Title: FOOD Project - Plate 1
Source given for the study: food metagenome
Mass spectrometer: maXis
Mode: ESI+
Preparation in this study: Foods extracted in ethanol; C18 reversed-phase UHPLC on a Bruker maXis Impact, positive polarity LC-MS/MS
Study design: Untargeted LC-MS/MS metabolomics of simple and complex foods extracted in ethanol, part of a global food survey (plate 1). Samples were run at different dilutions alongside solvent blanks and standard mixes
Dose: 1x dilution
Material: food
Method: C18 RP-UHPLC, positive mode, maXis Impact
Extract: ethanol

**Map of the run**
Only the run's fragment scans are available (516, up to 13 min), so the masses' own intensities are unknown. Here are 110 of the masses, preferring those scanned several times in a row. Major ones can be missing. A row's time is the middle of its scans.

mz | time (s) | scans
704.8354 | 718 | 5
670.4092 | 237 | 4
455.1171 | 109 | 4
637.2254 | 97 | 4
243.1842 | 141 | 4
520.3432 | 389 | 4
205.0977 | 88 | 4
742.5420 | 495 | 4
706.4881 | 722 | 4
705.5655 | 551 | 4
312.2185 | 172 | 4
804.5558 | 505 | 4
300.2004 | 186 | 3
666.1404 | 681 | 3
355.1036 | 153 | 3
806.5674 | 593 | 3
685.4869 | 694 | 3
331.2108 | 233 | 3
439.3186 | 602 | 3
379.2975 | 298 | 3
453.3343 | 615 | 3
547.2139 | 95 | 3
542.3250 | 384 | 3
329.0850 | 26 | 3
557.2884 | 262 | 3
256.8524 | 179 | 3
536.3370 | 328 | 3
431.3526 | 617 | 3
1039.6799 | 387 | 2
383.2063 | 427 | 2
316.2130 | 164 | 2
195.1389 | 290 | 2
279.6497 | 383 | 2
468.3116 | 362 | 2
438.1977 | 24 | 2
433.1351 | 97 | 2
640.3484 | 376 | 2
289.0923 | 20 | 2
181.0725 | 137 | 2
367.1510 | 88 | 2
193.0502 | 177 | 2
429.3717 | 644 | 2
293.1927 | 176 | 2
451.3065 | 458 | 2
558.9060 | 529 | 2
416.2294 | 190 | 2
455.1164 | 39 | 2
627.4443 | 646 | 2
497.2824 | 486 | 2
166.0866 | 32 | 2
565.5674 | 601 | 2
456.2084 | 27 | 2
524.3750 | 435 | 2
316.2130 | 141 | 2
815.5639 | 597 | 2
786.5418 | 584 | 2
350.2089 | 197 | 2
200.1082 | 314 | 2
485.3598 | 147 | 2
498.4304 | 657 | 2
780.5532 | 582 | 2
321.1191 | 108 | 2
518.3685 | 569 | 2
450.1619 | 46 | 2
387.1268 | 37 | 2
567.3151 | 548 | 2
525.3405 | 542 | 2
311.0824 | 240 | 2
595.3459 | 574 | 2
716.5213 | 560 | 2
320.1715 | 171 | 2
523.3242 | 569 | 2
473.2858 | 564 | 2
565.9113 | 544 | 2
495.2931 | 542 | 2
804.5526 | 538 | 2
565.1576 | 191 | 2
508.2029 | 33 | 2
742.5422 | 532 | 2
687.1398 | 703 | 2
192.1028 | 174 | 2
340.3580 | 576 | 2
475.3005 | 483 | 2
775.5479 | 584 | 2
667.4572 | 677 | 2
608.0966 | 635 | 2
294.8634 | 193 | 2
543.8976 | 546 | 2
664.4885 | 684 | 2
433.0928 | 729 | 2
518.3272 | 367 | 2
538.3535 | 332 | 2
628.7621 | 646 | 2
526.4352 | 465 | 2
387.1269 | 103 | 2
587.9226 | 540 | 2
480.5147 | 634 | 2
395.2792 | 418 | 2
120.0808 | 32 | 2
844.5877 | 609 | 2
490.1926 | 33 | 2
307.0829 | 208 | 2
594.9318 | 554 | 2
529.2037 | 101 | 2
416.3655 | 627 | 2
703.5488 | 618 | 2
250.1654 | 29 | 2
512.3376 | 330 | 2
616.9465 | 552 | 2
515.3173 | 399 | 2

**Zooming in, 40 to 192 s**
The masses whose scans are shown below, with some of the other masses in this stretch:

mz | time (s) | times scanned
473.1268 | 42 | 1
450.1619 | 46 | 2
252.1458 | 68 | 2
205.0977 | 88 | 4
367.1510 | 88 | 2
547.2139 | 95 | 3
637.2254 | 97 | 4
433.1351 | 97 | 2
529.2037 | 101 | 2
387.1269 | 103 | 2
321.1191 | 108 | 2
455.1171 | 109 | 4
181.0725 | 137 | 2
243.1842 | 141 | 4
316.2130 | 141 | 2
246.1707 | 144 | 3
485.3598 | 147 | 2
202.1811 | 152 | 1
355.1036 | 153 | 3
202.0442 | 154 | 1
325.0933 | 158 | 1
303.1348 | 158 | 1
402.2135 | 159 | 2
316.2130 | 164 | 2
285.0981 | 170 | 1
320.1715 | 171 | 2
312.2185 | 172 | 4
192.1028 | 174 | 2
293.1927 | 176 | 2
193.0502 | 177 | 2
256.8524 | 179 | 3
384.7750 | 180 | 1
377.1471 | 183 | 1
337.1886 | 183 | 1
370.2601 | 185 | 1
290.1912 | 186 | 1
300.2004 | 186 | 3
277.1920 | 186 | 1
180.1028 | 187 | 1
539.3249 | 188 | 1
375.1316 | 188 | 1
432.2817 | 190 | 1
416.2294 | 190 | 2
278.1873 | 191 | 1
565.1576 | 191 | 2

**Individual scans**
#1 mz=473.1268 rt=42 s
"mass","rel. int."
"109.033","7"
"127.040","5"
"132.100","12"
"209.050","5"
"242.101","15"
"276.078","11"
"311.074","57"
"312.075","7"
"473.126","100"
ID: Best ion formula, uncertain: C18H26NaO13+. This ion alone may not settle the call.
Peak formulas, by exact mass:
473.126: precursor
311.074: C12H16NaO8+
127.040: C6H7O3+

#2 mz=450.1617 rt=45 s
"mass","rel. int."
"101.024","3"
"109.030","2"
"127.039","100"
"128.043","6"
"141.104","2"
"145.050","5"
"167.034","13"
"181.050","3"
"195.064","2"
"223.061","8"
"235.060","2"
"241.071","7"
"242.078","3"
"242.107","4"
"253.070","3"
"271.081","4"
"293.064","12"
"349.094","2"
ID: Best ion formula, uncertain: C18H28NO12+. This ion alone may not settle the call.
Peak formulas, by exact mass:
241.071: C11H13O6+
223.061: C11H11O5+
167.034: C8H7O4+
145.050: C6H9O4+
127.039: C6H7O3+

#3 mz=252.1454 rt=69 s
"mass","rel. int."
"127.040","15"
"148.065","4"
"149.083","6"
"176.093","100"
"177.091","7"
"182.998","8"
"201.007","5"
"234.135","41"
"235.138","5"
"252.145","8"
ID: Likely formula C11H17N5O2 ([M+H]+, ion C11H18N5O2+).
Peak formulas, by exact mass:
252.145: precursor
234.135: C11H16N5O+ (loss of H2O)
176.093: C8H10N5+ (loss of C3H8O2)
149.083: C7H9N4+
Chance of each structure for C11H17N5O2 [M+H]+:
1-[[9-[(2R)-2-hydroxypropyl]purin-6-yl]amino]propan-2-ol, CC(O)CNc1ncnc2c1ncn2CC(C)O: 0.44
other: 0.56

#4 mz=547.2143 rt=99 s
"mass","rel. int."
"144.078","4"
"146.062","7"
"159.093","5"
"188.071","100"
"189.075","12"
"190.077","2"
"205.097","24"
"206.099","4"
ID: Best ion formula, uncertain: C23H35N2O13+. This ion alone may not settle the call.
Peak formulas, by exact mass:
205.097: C11H13N2O2+
188.071: C11H10NO2+
159.093: C10H11N2+
146.062: C9H8NO+

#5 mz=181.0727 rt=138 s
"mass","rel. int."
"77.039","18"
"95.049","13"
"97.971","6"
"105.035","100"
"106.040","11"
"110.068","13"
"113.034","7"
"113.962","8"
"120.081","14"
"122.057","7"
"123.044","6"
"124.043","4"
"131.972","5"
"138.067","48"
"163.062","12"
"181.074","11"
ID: Best ion formula, uncertain: C7H9N4O2+. Much of the strong signal is not assigned to this ion.

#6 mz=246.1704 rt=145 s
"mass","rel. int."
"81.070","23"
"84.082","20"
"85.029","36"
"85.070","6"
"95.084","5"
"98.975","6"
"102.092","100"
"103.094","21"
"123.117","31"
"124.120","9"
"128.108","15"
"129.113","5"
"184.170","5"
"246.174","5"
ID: Ion formula C12H24NO4+; adduct and structure open.
Peak formulas, by exact mass:
184.170: C11H22NO+ (loss of CH2O3)
128.108: C7H14NO+
123.117: C9H15+
102.092: C5H12NO+
85.029: C4H5O2+
84.082: C5H10N+
81.070: C6H9+

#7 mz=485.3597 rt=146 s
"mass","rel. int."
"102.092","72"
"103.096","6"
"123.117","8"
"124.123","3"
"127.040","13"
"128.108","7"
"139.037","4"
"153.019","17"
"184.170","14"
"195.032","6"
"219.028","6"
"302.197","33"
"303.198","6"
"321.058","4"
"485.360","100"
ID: [M+H]+ of C26H48N2O6; best candidate, uncertain: CC1(C)CC(OC(=O)CCC(=O)OC2CC(C)(C)N(CCO)C(C)(C)C2)CC(C)(C)N1CCO.
Peak formulas, by exact mass:
485.360: precursor
302.197: C15H28NO5+
184.170: C11H22NO+
153.019: C7H5O4+
128.108: C7H14NO+
127.040: C6H7O3+
123.117: C9H15+
102.092: C5H12NO+
Chance of each structure for C26H48N2O6 [M+H]+:
CC1(C)CC(OC(=O)CCC(=O)OC2CC(C)(C)N(CCO)C(C)(C)C2)CC(C)(C)N1CCO: 0.69
CCON1C(C)(C)CC(OC(=O)CCC(=O)OC2CC(C)(C)N(OCC)C(C)(C)C2)CC1(C)C: 0.04
other: 0.27

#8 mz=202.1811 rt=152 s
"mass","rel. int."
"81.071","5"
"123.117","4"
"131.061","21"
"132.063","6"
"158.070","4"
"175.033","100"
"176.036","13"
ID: Best ion formula, uncertain: C11H24NO2+.

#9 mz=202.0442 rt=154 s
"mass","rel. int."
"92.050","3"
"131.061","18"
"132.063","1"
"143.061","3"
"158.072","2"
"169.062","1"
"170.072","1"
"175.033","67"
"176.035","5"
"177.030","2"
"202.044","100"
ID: [M+H]+ of Thiabendazole (C10H7N3S); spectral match. c1ccc2[nH]c(-c3cscn3)nc2c1.
Peak formulas, by exact mass:
202.044: precursor
175.033: C9H7N2S+ (loss of HCN)
170.072: C10H8N3+ (loss of S)
158.072: C9H8N3+ (loss of CS)
143.061: C9H7N2+ (loss of CHNS)
131.061: C8H7N2+ (loss of C2HNS)
92.050: C6H6N+

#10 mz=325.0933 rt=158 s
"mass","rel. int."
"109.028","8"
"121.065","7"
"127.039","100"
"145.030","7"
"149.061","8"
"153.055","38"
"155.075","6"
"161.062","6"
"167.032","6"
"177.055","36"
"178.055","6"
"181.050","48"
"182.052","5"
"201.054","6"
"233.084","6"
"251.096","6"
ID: Best ion formula, uncertain: C15H17O8+.
Peak formulas, by exact mass:
233.084: C13H13O4+ (loss of C2H4O4)
181.050: C9H9O4+
177.055: C10H9O3+
153.055: C8H9O3+
149.061: C9H9O2+
145.030: C9H5O2+
127.039: C6H7O3+
121.065: C8H9O+
109.028: C6H5O2+

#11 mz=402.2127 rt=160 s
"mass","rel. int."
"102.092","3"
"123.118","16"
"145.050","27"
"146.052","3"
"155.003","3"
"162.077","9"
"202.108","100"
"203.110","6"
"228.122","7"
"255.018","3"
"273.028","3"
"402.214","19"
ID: Likely formula C19H31NO8 ([M+H]+, ion C19H32NO8+).
Peak formulas, by exact mass:
402.214: precursor
202.108: C9H16NO4+
162.077: C6H12NO4+
145.050: C6H9O4+
123.118: C9H15+
Chance of each structure for C19H31NO8 [M+H]+:
CC1(C)CC(OC(=O)CCC(=O)O)CC(C)(C)N1CCOC(=O)CCC(=O)O (in silico): 0.22
other: 0.78

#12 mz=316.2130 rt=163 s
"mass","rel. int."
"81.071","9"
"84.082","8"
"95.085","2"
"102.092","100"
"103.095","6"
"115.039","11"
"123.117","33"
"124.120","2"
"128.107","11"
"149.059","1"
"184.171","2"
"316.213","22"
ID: Likely formula C16H29NO5 ([M+H]+, ion C16H30NO5+).
Peak formulas, by exact mass:
316.213: precursor
128.107: C7H14NO+
123.117: C9H15+
115.039: C5H7O3+
102.092: C5H12NO+
84.082: C5H10N+
81.071: C6H9+
Chance of each structure for C16H29NO5 [M+H]+:
COC(=O)CCC(=O)OCCN1C(C)(C)CC(O)CC1(C)C: 0.11
CC1(C)CC(OC(=O)CCCC(=O)O)CC(C)(C)N1CCO (in silico): 0.03
COC(=O)CCC(=O)OC1CC(C)(C)N(CCO)C(C)(C)C1 (in silico): 0.03
other: 0.83

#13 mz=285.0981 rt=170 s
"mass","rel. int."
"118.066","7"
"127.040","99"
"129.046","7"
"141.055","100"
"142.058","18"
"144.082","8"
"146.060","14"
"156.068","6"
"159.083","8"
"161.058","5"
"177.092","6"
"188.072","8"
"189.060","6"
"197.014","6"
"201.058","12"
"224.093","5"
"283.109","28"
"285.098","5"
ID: Best ion formula, uncertain: C13H17O7+.
Peak formulas, by exact mass:
285.098: precursor
177.092: C11H13O2+
141.055: C7H9O3+
127.040: C6H7O3+

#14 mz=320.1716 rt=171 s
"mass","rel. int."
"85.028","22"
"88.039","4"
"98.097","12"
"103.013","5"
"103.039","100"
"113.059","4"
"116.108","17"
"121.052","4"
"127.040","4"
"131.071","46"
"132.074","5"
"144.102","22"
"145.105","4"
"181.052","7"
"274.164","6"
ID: Likely formula C14H25NO7 ([M+H]+, ion C14H26NO7+).
Peak formulas, by exact mass:
274.164: C13H24NO5+ (loss of CH2O2)
144.102: C7H14NO2+
131.071: C6H11O3+
127.040: C6H7O3+
116.108: C6H14NO+
103.039: C4H7O3+
98.097: C6H12N+
88.039: C3H6NO2+
85.028: C4H5O2+

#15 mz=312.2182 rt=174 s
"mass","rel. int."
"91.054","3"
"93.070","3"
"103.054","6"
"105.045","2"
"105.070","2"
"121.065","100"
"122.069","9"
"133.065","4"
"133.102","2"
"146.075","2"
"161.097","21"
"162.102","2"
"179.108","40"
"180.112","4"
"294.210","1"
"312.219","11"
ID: Best ion formula, uncertain: C17H30NO4+.
Peak formulas, by exact mass:
312.219: precursor
179.108: C11H15O2+
161.097: C11H13O+
133.065: C9H9O+
121.065: C8H9O+
103.054: C8H7+

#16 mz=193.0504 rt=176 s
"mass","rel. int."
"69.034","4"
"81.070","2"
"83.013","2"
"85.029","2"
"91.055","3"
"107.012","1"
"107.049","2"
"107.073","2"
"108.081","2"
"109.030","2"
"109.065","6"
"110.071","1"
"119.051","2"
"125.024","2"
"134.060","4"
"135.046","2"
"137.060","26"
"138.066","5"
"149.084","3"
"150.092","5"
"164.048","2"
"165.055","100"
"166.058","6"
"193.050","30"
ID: Ion formula C10H9O4+; adduct and structure open.
Peak formulas, by exact mass:
193.050: precursor
165.055: C9H9O3+ (loss of CO)
137.060: C8H9O2+ (loss of C2O2)
109.065: C7H9O+ (loss of C3O3)
69.034: C4H5O+
Chance of each structure for C10H8O4 [M+H]+:
CC1=C(O)c2occ(C)c2C(=O)C1=O (in silico): 0.10
other: 0.90

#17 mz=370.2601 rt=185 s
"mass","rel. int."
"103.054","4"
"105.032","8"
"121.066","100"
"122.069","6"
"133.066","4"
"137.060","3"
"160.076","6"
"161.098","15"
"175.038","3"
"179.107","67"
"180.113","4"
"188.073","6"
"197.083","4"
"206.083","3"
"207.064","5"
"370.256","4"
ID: Best ion formula, uncertain: C20H36NO5+.
Peak formulas, by exact mass:
370.256: precursor
197.083: C10H13O4+
179.107: C11H15O2+
161.098: C11H13O+
160.076: C10H10NO+
133.066: C9H9O+
121.066: C8H9O+
103.054: C8H7+

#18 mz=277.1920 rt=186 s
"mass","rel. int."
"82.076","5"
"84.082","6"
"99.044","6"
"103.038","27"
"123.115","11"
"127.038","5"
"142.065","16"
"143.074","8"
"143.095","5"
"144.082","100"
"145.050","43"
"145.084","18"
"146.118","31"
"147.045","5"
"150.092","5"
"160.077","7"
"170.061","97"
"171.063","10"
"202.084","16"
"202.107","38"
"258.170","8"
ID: Best ion formula, uncertain: C16H25N2O2+. Much of the strong signal is not assigned to this ion.

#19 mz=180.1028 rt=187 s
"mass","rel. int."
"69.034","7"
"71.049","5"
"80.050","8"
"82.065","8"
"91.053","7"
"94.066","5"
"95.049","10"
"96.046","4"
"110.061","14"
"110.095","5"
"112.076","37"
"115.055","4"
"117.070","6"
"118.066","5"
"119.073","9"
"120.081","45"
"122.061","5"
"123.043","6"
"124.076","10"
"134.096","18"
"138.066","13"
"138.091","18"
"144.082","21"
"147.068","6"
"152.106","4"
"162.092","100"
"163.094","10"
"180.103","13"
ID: Likely formula C10H13NO2 ([M+H]+, ion C10H14NO2+).
Peak formulas, by exact mass:
180.103: precursor
162.092: C10H12NO+ (loss of H2O)
144.082: C10H10N+ (loss of 2 H2O)
138.091: C8H12NO+ (loss of C2H2O)
134.096: C9H12N+ (loss of CH2O2)
124.076: C7H10NO+ (loss of C3H4O)
123.043: C7H7O2+ (loss of C3H7N)
122.061: C7H8NO+ (loss of C3H6O)
120.081: C8H10N+ (loss of C2H4O2)
118.066: C8H8N+ (loss of C2H6O2)
117.070: C9H9+ (loss of CH5NO2)
115.055: C9H7+
112.076: C6H10NO+ (loss of C4H4O)
110.061: C6H8NO+ (loss of C4H6O)
96.046: C5H6NO+ (loss of C5H8O)
95.049: C6H7O+ (loss of C4H7NO)
94.066: C6H8N+ (loss of C4H6O2)
82.065: C5H8N+ (loss of C5H6O2)
80.050: C5H6N+
71.049: C4H7O+
69.034: C4H5O+

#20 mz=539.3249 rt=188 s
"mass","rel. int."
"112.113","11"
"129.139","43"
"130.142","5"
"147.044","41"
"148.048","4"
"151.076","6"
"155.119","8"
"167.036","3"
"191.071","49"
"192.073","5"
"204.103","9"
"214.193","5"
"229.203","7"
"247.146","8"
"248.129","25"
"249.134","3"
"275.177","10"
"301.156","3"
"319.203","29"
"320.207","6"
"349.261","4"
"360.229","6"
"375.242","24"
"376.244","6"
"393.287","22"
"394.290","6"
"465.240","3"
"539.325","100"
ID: Likely formula C30H42N4O5 ([M+H]+, ion C30H43N4O5+).
Peak formulas, by exact mass:
539.325: precursor
465.240: C27H33N2O5+ (loss of C3H10N2)
393.287: C21H37N4O3+
360.229: C20H30N3O3+
349.261: C19H33N4O2+
319.203: C18H27N2O3+
301.156: C17H21N2O3+
275.177: C16H23N2O2+
248.129: C14H18NO3+
247.146: C14H19N2O2+
229.203: C11H25N4O+
214.193: C11H24N3O+
204.103: C12H14NO2+
191.071: C11H11O3+
155.119: C8H15N2O+
151.076: C9H11O2+
147.044: C9H7O2+
129.139: C7H17N2+
112.113: C7H14N+
Chance of each structure for C30H42N4O5 [M+H]+:
COc1ccc(C=CC(=O)N2CCCCNCCCNC(c3ccc(O)cc3)CC(=O)NCCC2)cc1OC (in silico): 0.13
other: 0.87

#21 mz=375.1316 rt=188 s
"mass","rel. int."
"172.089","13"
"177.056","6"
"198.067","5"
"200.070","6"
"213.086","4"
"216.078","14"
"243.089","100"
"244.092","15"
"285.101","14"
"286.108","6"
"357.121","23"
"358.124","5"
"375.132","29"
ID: Likely formula C17H18N4O6 ([M+H]+, ion C17H19N4O6+).
Peak formulas, by exact mass:
375.132: precursor
357.121: C17H17N4O5+ (loss of H2O)
286.108: C16H16NO4+ (loss of CH3N3O2)
285.101: C14H13N4O3+ (loss of C3H6O3)
243.089: C12H11N4O2+
216.078: C11H10N3O2+
198.067: C11H8N3O+
177.056: C10H9O3+
Chance of each structure for C17H18N4O6 [M+H]+:
Cc1cc2nc3c(=O)[nH]c(=O)nc-3n(CC(O)C(O)C(=O)CO)c2cc1C: 0.27
Cc1cc2nc3c(=O)[nH]c(=O)nc-3n(CC3OC(O)C(O)C3O)c2cc1C: 0.06
other: 0.67

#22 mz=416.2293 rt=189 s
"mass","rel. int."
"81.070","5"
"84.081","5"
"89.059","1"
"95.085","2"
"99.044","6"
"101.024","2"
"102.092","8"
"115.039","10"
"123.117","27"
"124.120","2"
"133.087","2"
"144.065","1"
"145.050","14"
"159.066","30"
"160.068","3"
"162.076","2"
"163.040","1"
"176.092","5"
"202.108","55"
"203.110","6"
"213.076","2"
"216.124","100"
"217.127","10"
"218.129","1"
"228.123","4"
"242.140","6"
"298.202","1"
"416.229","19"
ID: Likely formula C20H33NO8 ([M+H]+, ion C20H34NO8+).
Peak formulas, by exact mass:
416.229: precursor
242.140: C12H20NO4+
216.124: C10H18NO4+
202.108: C9H16NO4+
176.092: C7H14NO4+
159.066: C7H11O4+
145.050: C6H9O4+
123.117: C9H15+
115.039: C5H7O3+
102.092: C5H12NO+
99.044: C5H7O2+
84.081: C5H10N+
81.070: C6H9+
Chance of each structure for C20H33NO8 [M+H]+:
COC(=O)CCC(=O)OCCN1C(C)(C)CC(OC(=O)CCC(=O)O)CC1(C)C (in silico): 0.17
other: 0.83

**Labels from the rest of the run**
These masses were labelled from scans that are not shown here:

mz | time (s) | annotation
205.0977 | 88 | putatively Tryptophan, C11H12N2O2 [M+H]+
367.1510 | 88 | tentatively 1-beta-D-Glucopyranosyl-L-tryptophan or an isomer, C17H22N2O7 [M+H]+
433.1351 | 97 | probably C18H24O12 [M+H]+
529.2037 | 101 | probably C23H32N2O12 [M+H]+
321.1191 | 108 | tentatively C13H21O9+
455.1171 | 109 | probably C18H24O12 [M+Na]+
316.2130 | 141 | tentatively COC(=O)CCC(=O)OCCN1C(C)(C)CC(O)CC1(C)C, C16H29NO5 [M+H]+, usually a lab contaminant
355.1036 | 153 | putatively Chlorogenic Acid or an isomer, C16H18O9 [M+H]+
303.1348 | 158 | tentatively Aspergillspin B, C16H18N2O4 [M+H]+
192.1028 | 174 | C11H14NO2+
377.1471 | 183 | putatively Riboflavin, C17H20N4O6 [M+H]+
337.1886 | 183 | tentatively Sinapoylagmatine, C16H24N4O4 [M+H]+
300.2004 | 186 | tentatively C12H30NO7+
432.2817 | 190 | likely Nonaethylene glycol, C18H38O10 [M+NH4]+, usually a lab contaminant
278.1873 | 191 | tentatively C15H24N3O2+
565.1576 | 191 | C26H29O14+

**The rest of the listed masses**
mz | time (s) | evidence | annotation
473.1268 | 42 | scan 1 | tentatively C18H26NaO13+
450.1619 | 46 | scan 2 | tentatively C18H28NO12+
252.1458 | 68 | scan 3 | probably C11H17N5O2 [M+H]+
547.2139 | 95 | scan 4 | tentatively C23H35N2O13+
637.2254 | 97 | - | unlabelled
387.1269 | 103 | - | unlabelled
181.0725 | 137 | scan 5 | tentatively C7H9N4O2+ (the spectrum may be mixed)
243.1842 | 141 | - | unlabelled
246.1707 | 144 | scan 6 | C12H24NO4+
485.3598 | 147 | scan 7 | tentatively CC1(C)CC(OC(=O)CCC(=O)OC2CC(C)(C)N(CCO)C(C)(C)C2)CC(C)(C)N1CCO, C26H48N2O6 [M+H]+, usually a lab contaminant
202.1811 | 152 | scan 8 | tentatively C11H24NO2+
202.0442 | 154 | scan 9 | putatively Thiabendazole, C10H7N3S [M+H]+
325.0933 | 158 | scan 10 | tentatively C15H17O8+
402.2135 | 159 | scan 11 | probably C19H31NO8 [M+H]+
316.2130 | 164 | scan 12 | probably C16H29NO5 [M+H]+
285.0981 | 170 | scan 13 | tentatively C13H17O7+
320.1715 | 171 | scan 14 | probably C14H25NO7 [M+H]+
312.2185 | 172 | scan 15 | tentatively C17H30NO4+
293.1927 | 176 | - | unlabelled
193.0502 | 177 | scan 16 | C10H9O4+
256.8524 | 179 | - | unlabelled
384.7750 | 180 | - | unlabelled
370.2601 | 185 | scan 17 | tentatively C20H36NO5+
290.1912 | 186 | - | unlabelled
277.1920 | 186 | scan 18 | tentatively C16H25N2O2+ (the spectrum may be mixed)
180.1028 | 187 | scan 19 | probably C10H13NO2 [M+H]+
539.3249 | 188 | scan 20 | probably C30H42N4O5 [M+H]+
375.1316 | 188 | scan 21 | probably C17H18N4O6 [M+H]+
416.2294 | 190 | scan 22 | probably C20H33NO8 [M+H]+